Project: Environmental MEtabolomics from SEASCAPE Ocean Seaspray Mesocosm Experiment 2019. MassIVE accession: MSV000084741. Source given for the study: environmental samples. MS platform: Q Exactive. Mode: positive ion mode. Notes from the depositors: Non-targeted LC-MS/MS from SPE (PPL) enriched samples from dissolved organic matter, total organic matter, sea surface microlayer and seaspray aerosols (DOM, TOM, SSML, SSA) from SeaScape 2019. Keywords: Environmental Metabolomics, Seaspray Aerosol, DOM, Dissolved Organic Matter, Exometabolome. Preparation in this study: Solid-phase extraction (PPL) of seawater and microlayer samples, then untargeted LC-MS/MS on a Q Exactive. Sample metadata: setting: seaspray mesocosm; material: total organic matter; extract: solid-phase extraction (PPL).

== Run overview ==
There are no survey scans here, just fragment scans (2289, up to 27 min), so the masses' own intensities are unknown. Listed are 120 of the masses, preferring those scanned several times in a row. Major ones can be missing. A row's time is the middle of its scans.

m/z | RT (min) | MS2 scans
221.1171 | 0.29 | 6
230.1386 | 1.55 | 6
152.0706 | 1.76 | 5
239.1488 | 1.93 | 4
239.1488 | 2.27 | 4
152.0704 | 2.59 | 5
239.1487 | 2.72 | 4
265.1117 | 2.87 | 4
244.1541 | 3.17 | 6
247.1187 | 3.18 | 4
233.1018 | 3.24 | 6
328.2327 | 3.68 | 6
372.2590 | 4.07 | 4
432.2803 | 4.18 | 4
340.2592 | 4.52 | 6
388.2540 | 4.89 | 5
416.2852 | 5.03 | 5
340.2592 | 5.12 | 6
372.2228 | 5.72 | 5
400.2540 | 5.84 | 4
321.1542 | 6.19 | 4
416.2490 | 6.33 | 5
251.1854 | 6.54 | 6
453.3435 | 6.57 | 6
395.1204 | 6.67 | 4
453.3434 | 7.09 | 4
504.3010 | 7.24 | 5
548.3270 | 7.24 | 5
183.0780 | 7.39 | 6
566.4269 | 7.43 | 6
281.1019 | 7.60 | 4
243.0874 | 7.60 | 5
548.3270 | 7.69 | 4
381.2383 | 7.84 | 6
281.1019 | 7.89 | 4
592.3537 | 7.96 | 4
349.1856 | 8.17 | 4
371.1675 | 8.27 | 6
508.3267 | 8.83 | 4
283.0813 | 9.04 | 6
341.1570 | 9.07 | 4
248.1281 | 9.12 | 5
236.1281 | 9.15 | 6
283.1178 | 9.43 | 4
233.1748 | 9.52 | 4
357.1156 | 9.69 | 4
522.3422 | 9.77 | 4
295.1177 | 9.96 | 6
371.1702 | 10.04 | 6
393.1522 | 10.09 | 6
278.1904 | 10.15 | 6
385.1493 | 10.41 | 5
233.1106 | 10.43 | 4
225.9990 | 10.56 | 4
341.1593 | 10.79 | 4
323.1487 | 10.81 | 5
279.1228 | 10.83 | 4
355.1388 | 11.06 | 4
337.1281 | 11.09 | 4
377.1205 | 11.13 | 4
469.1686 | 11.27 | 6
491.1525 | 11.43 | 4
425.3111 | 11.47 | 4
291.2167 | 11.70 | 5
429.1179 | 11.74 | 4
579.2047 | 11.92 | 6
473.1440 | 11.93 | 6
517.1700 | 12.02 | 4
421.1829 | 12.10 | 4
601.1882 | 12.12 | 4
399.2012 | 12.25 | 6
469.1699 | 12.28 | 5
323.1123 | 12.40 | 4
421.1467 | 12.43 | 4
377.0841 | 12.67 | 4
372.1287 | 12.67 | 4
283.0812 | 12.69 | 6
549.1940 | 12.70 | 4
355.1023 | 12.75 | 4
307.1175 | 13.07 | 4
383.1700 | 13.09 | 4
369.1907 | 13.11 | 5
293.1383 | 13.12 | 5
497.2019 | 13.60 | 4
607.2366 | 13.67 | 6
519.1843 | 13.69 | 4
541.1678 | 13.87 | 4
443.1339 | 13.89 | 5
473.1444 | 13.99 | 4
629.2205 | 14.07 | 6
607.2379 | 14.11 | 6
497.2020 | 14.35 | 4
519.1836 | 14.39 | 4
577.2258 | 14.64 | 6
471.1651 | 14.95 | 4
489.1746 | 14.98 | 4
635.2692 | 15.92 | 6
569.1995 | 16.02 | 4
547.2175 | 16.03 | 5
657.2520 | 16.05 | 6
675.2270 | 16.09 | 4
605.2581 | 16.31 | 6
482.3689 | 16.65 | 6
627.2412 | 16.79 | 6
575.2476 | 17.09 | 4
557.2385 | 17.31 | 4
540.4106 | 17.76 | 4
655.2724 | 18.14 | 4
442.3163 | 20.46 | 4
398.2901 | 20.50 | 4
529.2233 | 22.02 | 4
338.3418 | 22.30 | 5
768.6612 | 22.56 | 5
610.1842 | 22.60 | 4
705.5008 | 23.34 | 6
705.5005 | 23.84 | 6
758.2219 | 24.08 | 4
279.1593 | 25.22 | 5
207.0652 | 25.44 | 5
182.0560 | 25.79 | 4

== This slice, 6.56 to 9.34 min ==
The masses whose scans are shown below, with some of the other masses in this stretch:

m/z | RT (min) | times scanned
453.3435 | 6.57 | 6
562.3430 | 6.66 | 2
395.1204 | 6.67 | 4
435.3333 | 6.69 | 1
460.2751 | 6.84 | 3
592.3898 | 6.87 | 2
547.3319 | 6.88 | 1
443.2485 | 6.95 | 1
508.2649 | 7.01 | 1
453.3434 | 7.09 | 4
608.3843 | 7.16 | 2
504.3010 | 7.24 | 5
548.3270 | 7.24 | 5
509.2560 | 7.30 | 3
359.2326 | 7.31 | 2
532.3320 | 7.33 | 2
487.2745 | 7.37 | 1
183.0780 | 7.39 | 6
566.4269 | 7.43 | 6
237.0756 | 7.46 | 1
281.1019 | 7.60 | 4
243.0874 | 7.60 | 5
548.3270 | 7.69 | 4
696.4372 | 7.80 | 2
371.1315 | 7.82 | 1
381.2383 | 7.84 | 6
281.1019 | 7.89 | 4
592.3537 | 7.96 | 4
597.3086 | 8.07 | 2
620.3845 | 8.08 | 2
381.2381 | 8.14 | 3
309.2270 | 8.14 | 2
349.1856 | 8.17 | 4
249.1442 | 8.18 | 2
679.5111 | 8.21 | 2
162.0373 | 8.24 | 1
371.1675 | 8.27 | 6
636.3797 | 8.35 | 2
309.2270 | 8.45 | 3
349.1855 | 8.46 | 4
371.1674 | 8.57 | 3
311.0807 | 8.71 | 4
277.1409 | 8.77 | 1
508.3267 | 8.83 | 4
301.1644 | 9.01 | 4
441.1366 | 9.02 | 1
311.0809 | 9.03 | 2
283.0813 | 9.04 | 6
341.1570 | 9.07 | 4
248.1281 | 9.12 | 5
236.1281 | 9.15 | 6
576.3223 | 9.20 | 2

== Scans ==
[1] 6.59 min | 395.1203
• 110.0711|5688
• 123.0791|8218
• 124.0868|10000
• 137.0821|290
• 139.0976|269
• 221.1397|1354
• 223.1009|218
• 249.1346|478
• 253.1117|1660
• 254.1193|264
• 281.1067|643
Ranked ion formulas (unconfirmed): C17H23N4O3S2+, score 0.50; C16H19N4O8+, score 0.08. If right, neutral C17H22N4O3S2, [M+H]+. Assuming C17H23N4O3S2+: assigned product ions: 281.1067 C12H17N4O2S+, 253.1117 C11H17N4OS+, 249.1346 C12H17N4O2+, 124.0868 C6H10N3+, 110.0711 C5H8N3+.

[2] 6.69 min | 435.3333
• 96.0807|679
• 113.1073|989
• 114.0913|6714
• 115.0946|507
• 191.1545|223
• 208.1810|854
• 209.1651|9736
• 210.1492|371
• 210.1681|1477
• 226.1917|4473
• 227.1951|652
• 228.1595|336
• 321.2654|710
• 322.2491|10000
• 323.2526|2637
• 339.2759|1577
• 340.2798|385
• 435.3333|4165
Ion formula probably C24H43N4O3+.
Fragment ions:
- 96.0807: C6H10N+
- 113.1073: C6H13N2+
- 114.0913: C6H12NO+
- 208.1810: C12H22N3+
- 209.1651: C12H21N2O+
- 226.1917: C12H24N3O+
- 321.2654: C18H33N4O+
- 322.2491: C18H32N3O2+
- 339.2759: C18H35N4O2+ (C6H8O lost)
- 435.3333: precursor

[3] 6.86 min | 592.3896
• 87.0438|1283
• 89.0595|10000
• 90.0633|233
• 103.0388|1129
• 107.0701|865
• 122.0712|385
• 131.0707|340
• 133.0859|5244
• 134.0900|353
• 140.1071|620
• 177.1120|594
Ion C26H58NO13+, likely [M+NH4]+ of C26H54O13; structure open. Likely class: Organooxygen compounds.
Ranked candidates for C26H54O13 [M+NH4]+:
- CCOCCOCCOCCOCCOCCOCCOCCOCCOCCOCCOCCOCCO, p=0.43
- OCCOCCOCCOCCOCCOCCCCOCCOCCOCCOCCOCCOCCO, p=0.05
- other, p=0.52
Fragment ions:
- 87.0438: C4H7O2+
- 89.0595: C4H9O2+
- 103.0388: C4H7O3+
- 107.0701: C4H11O3+
- 133.0859: C6H13O3+
- 177.1120: C8H17O4+

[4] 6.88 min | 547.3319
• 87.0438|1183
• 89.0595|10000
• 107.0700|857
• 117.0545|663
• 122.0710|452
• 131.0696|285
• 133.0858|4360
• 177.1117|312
Likely dodecaethylene glycol, OCCOCCOCCOCCOCCOCCOCCOCCOCCOCCOCCOCCO (C24H50O13, [M+H]+).
Ranked candidates for C24H50O13 [M+H]+:
- dodecaethylene glycol, OCCOCCOCCOCCOCCOCCOCCOCCOCCOCCOCCOCCO, p=0.84
- other, p=0.16
Fragment ions:
- 87.0438: C4H7O2+
- 89.0595: C4H9O2+ (piece *CCOCCO)
- 107.0700: C4H11O3+ (piece *OCCOCCO)
- 117.0545: C5H9O3+
- 133.0858: C6H13O3+ (piece *CCOCCOCCO)

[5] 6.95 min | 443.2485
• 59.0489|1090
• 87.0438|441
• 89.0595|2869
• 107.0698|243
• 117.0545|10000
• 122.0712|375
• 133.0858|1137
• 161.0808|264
Ion C19H39O11+, likely [M+H]+ of C19H38O11; structure open.
Ranked candidates for C19H38O11 [M+H]+:
- COC(=O)COCCOCCOCCOCCOCCOCCOCCOCCO, p=0.43
- O=C(O)CCOCCOCCOCCOCCOCCOCCOCCOCCO, p=0.10
- other, p=0.47
Fragment ions:
- 59.0489: C3H7O+
- 87.0438: C4H7O2+
- 89.0595: C4H9O2+
- 117.0545: C5H9O3+
- 133.0858: C6H13O3+

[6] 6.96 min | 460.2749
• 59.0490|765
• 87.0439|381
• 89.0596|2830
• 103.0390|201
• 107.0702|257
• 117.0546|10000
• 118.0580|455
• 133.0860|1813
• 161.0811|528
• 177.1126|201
Likely COC(=O)COCCOCCOCCOCCOCCOCCOCCOCCO (C19H38O11, [M+NH4]+). Likely class: Carboxylic acids and derivatives.
Ranked candidates for C19H38O11 [M+NH4]+:
- COC(=O)COCCOCCOCCOCCOCCOCCOCCOCCO, p=0.73
- O=C(O)CCOCCOCCOCCOCCOCCOCCOCCOCCO, p=0.05
- other, p=0.22
Fragment ions:
- 59.0490: C3H7O+
- 89.0596: C4H9O2+ (piece *CCOCCO)
- 117.0546: C5H9O3+
- 133.0860: C6H13O3+ (piece *CCOCCOCCO)
- 161.0811: C7H13O4+

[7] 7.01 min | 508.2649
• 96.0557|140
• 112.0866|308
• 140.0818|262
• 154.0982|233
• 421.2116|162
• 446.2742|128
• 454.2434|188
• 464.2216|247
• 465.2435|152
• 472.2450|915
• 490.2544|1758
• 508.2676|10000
Ranked ion formulas (unconfirmed): C25H38N3O8+, score 0.73. If right, neutral C25H37N3O8, [M+H]+. Assuming C25H38N3O8+: fragments: 490.2544 C25H36N3O7+, 472.2450 C25H34N3O6+, 454.2434 C23H36NO8+, 154.0982 C7H12N3O+, 140.0818 C6H10N3O+, 112.0866 C5H10N3+, 96.0557 C4H6N3+. Neutral losses: H2O to 490.2544.

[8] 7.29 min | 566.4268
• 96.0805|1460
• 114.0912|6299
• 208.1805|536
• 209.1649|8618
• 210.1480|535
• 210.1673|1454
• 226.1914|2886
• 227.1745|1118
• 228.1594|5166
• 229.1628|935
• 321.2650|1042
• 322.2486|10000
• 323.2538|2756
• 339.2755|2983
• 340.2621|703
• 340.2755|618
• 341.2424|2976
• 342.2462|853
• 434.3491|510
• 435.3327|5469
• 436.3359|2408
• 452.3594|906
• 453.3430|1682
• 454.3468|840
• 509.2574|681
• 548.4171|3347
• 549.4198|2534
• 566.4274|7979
Ion formula probably C30H56N5O5+.
Ranked candidates for C30H55N5O5 [M+H]+:
- O=C1CCCCCNC(=O)CCCCCNC(=O)CCCCCNC(=O)CCCCCNC(=O)CCCCCN1, p=0.11
- N#CCCCCCNC(=O)CCCCCNC(=O)CCCCCNC(=O)CCCCCNC(=O)CCCCCO (in silico), p=0.07
- other, p=0.82
Fragment ions:
- 96.0805: C6H10N+
- 114.0912: C6H12NO+
- 208.1805: C12H22N3+
- 209.1649: C12H21N2O+
- 210.1480: C12H20NO2+
- 226.1914: C12H24N3O+
- 227.1745: C12H23N2O2+
- 228.1594: C12H22NO3+
- 321.2650: C18H33N4O+
- 322.2486: C18H32N3O2+
- 339.2755: C18H35N4O2+
- 434.3491: C24H44N5O2+
- 435.3327: C24H43N4O3+
- 452.3594: C24H46N5O3+
- 453.3430: C24H45N4O4+
- 548.4171: C30H54N5O4+ (H2O lost)
- 566.4274: precursor

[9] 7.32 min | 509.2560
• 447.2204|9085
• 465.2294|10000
[M+Na]+ of C21H42O12; best candidate, uncertain: COC(=O)COCCOCCOCCOCCOCCOCCOCCOCCOCCO. Likely class: Carboxylic acids and derivatives. This ion alone may not settle the call.
Fragment ions:
- 447.2204: C19H36NaO10+ (C2H6O2 lost)
- 465.2294: C19H38NaO11+ (C2H4O lost)

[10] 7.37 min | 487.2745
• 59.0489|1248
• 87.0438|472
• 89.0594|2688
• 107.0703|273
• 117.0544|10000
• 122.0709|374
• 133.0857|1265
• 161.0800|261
Elutes with scan 9, and the two masses fit one molecule, C21H42O12, as [M+Na]+ there and [M+H]+ here. [M+H]+ of C21H42O12; best candidate, uncertain: COC(=O)COCCOCCOCCOCCOCCOCCOCCOCCOCCO. Likely class: Carboxylic acids and derivatives.
Ranked candidates for C21H42O12 [M+H]+:
- COC(=O)COCCOCCOCCOCCOCCOCCOCCOCCOCCO, p=0.63
- O=C(O)CCOCCOCCOCCOCCOCCOCCOCCOCCOCCO, p=0.07
- other, p=0.30
Fragment ions:
- 59.0489: C3H7O+
- 87.0438: C4H7O2+
- 89.0594: C4H9O2+
- 117.0544: C5H9O3+
- 133.0857: C6H13O3+

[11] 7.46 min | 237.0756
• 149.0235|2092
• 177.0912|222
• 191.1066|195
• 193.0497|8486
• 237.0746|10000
The ion is C12H13O5+.
Ranked candidates:
- Bis(2-Hydroxyethyl) terephthalate, O=C(OCCO)c1ccc(C(=O)OCCO)cc1 as [M+H-H2O]+, p=0.25
- O=C1OCCOCCOC(=O)c2ccccc21 as [M+H]+, p=0.08
- O=C1OCCOCCOC(=O)c2cccc1c2 as [M+H]+, p=0.07
- O=C1OCCOCCOC(=O)c2ccc1cc2 as [M+H]+, p=0.07
- other, p=0.53
Fragment ions:
- 149.0235: C8H5O3+ (C4H8O2 lost)
- 193.0497: C10H9O4+ (C2H4O lost)
- 237.0746: precursor

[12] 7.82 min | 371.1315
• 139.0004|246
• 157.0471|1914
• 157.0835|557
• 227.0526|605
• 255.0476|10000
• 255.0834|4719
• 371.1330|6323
Ion C15H24NaO9+, likely [M+Na]+ of C15H24O9; structure open.
Fragment ions:
- 157.0471: C5H10NaO4+
- 157.0835: C6H14NaO3+
- 227.0526: C8H12NaO6+
- 255.0476: C9H12NaO7+
- 255.0834: C10H16NaO6+
- 371.1330: precursor

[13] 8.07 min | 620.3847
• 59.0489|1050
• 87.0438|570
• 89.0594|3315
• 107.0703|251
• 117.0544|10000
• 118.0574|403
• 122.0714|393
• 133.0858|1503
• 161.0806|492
Ion C27H58NO14+, likely [M+NH4]+ of C27H54O14; structure open. Likely class: Carboxylic acids and derivatives.
Ranked candidates for C27H54O14 [M+NH4]+:
- CCOCCOCCOCCOCCOCCOCCOCCOCCOCCOCCOCCOCC(=O)OC, p=0.42
- other, p=0.58
Fragment ions:
- 59.0489: C3H7O+
- 87.0438: C4H7O2+
- 89.0594: C4H9O2+
- 117.0544: C5H9O3+
- 133.0858: C6H13O3+
- 161.0806: C7H13O4+

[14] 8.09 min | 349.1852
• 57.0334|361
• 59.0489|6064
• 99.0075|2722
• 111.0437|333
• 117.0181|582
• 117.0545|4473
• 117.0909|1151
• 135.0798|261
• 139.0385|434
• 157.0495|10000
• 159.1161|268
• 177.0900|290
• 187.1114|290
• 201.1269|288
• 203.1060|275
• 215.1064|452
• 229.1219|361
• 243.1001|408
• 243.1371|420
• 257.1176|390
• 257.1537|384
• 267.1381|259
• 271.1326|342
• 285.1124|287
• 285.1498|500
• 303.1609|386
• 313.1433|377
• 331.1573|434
Ion C16H29O8+, likely [M+H]+ of C16H28O8; structure open.
Fragment ions:
- 59.0489: C3H7O+
- 99.0075: C4H3O3+
- 117.0181: C4H5O4+
- 117.0545: C5H9O3+
- 117.0909: C6H13O2+
- 139.0385: C7H7O3+
- 157.0495: C7H9O4+
- 215.1064: C14H15O2+

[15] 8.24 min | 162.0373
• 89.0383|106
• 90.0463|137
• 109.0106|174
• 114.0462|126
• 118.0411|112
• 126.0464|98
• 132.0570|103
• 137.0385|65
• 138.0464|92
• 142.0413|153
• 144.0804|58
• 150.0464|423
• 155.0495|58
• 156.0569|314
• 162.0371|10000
Ion formula probably C9H8NS+. This ion alone may not settle the call.

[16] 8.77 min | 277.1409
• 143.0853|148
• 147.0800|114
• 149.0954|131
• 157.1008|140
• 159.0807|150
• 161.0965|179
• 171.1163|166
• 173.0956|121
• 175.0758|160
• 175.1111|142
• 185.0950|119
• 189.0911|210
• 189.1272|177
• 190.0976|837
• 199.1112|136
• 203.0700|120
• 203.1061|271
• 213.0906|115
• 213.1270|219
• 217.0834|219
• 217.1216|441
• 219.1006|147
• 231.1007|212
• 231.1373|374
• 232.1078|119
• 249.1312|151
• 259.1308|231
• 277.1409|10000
The ion is C14H22NaO4+. This ion alone may not settle the call.
Fragment ions:
- 143.0853: C11H11+
- 147.0800: C10H11O+
- 149.0954: C10H13O+
- 157.1008: C12H13+
- 159.0807: C11H11O+
- 161.0965: C11H13O+
- 171.1163: C13H15+
- 173.0956: C12H13O+
- 175.0758: C11H11O2+
- 175.1111: C12H15O+
- 189.0911: C12H13O2+
- 189.1272: C13H17O+
- 199.1112: C14H15O+
- 203.1061: C13H15O2+
- 217.0834: C11H14NaO3+ (C3H8O lost)
- 217.1216: C14H17O2+
- 232.1078: C12H17NaO3+•
- 259.1308: C14H20NaO3+ (H2O lost)
- 277.1409: precursor

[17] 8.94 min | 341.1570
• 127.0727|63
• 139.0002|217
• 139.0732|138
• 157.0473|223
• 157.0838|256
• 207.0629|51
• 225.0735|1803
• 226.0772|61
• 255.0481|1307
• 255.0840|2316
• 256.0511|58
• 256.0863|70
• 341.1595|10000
Ranked ion formulas (unconfirmed): C15H26NaO7+, score 0.58; C21H25O2S+, score 0.30. If right, neutral C15H26O7, [M+Na]+. Assuming C15H26NaO7+: assigned product ions: 255.0840 C10H16NaO6+, 255.0481 C9H12NaO7+, 225.0735 C9H14NaO5+, 157.0838 C6H14NaO3+, 157.0473 C5H10NaO4+, 139.0732 C6H12NaO2+, 139.0002 C4H4NaO4+.

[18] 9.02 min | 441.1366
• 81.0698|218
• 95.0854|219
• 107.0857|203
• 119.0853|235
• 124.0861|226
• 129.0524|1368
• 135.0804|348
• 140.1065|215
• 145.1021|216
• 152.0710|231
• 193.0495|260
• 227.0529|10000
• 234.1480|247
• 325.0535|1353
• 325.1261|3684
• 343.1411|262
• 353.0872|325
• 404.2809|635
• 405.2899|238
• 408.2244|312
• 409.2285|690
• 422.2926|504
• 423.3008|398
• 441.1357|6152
Ion C18H26NaO11+, likely [M+Na]+ of C18H26O11; structure open.
Fragment ions:
- 129.0524: C4H10NaO3+
- 227.0529: C8H12NaO6+
- 325.0535: C12H14NaO9+
- 325.1261: C14H22NaO7+
- 441.1357: precursor

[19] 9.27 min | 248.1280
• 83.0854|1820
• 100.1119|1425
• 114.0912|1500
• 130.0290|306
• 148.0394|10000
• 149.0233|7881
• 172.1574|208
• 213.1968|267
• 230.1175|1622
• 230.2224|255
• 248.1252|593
Likely 2-(cyclohexylcarbamoyl)benzoic acid, O=C(O)c1ccccc1C(=O)NC1CCCCC1 (C14H17NO3, [M+H]+). Likely class: Benzene and substituted derivatives.
Ranked candidates for C14H17NO3 [M+H]+:
- 2-(cyclohexylcarbamoyl)benzoic acid, O=C(O)c1ccccc1C(=O)NC1CCCCC1, p=0.76
- other, p=0.24
Fragment ions:
- 83.0854: C6H11+ (piece *C1CCCCC1)
- 100.1119: C6H14N+ (piece *NC1CCCCC1)
- 114.0912: C6H12NO+
- 148.0394: C8H6NO2+
- 149.0233: C8H5O3+ (piece *C(=O)c1ccccc1C(=O)O)
- 230.1175: C14H16NO2+ (H2O lost)
- 248.1252: precursor

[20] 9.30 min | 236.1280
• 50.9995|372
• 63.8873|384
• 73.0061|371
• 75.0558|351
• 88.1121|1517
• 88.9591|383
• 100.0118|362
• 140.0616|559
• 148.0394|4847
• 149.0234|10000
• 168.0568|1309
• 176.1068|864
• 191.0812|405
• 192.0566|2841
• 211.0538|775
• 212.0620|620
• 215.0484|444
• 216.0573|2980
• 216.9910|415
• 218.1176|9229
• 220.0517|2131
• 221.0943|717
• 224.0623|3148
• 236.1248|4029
Ion C13H18NO3+, likely [M+H]+ of C13H17NO3; structure open. Likely class: Benzene and substituted derivatives. This scan alone may not settle the call.
Fragment ions:
- 88.1121: C5H14N+
- 148.0394: C8H6NO2+ (C5H12O lost)
- 149.0234: C8H5O3+ (C5H13N lost)
- 168.0568: C12H8O+•
- 176.1068: C11H14NO+ (C2H4O2 lost)
- 218.1176: C13H16NO2+ (H2O lost)

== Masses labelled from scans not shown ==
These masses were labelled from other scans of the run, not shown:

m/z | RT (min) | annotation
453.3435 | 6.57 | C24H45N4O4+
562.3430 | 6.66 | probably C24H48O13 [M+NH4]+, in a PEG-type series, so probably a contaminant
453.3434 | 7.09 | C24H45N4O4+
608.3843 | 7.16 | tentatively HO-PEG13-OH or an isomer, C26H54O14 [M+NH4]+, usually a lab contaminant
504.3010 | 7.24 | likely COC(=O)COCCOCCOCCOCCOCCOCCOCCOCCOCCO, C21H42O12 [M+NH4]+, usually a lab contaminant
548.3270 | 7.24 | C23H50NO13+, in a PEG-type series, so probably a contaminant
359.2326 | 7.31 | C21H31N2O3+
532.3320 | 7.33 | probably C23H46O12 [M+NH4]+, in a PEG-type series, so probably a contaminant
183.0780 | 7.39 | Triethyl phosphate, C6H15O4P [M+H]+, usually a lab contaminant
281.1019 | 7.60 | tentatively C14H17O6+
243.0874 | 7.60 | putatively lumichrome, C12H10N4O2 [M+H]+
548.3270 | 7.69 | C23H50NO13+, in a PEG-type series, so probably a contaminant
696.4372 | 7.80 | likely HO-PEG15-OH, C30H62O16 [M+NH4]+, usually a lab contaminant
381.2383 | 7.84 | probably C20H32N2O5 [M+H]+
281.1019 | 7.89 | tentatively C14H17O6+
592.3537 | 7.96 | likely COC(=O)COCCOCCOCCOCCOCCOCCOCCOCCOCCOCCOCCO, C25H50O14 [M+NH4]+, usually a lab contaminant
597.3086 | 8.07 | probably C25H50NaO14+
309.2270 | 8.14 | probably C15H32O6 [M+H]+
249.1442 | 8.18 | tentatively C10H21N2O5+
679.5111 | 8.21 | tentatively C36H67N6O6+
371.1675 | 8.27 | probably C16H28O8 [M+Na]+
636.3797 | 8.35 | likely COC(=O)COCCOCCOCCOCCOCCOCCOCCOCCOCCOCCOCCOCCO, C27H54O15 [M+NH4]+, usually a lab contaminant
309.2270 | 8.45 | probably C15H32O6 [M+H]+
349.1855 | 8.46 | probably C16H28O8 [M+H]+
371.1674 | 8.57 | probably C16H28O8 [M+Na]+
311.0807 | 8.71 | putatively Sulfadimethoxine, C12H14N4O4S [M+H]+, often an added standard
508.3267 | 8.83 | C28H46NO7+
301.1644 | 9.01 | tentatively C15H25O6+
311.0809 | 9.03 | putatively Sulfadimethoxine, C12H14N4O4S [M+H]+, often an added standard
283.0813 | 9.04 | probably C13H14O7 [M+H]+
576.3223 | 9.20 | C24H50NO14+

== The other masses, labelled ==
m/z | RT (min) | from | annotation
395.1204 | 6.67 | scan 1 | unlabelled
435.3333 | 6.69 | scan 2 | tentatively C24H43N4O3+
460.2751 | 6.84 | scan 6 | likely COC(=O)COCCOCCOCCOCCOCCOCCOCCOCCO, C19H38O11 [M+NH4]+, usually a lab contaminant
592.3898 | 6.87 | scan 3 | probably C26H54O13 [M+NH4]+, in a PEG-type series, so probably a contaminant
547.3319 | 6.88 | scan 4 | likely dodecaethylene glycol, C24H50O13 [M+H]+, usually a lab contaminant
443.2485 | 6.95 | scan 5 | probably C19H38O11 [M+H]+
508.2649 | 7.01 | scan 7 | unlabelled
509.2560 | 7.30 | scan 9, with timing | probably [M+Na]+ of the molecule that gives 504.3010 (likely COC(=O)COCCOCCOCCOCCOCCOCCOCCOCCOCCO), usually a lab contaminant
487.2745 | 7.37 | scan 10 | tentatively COC(=O)COCCOCCOCCOCCOCCOCCOCCOCCOCCO, C21H42O12 [M+H]+, usually a lab contaminant
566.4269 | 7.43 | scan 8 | tentatively C30H56N5O5+
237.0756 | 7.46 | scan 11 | C12H13O5+
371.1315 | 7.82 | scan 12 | probably C15H24O9 [M+Na]+
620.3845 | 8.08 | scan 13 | probably C27H54O14 [M+NH4]+, in a PEG-type series, so probably a contaminant
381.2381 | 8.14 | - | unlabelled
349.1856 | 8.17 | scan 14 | probably C16H28O8 [M+H]+
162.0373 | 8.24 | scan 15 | tentatively C9H8NS+
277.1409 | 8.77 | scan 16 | probably C14H22NaO4+
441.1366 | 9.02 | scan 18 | probably C18H26O11 [M+Na]+
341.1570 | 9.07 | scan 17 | unlabelled
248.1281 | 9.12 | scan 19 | likely 2-(cyclohexylcarbamoyl)benzoic acid, C14H17NO3 [M+H]+
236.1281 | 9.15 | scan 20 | probably C13H17NO3 [M+H]+

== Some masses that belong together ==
- At 7.24 min, 2 masses probably come from one molecule, likely COC(=O)COCCOCCOCCOCCOCCOCCOCCOCCOCCO (C21H42O12), usually a lab contaminant: 504.3010 [M+NH4]+ and 509.2560 [M+Na]+.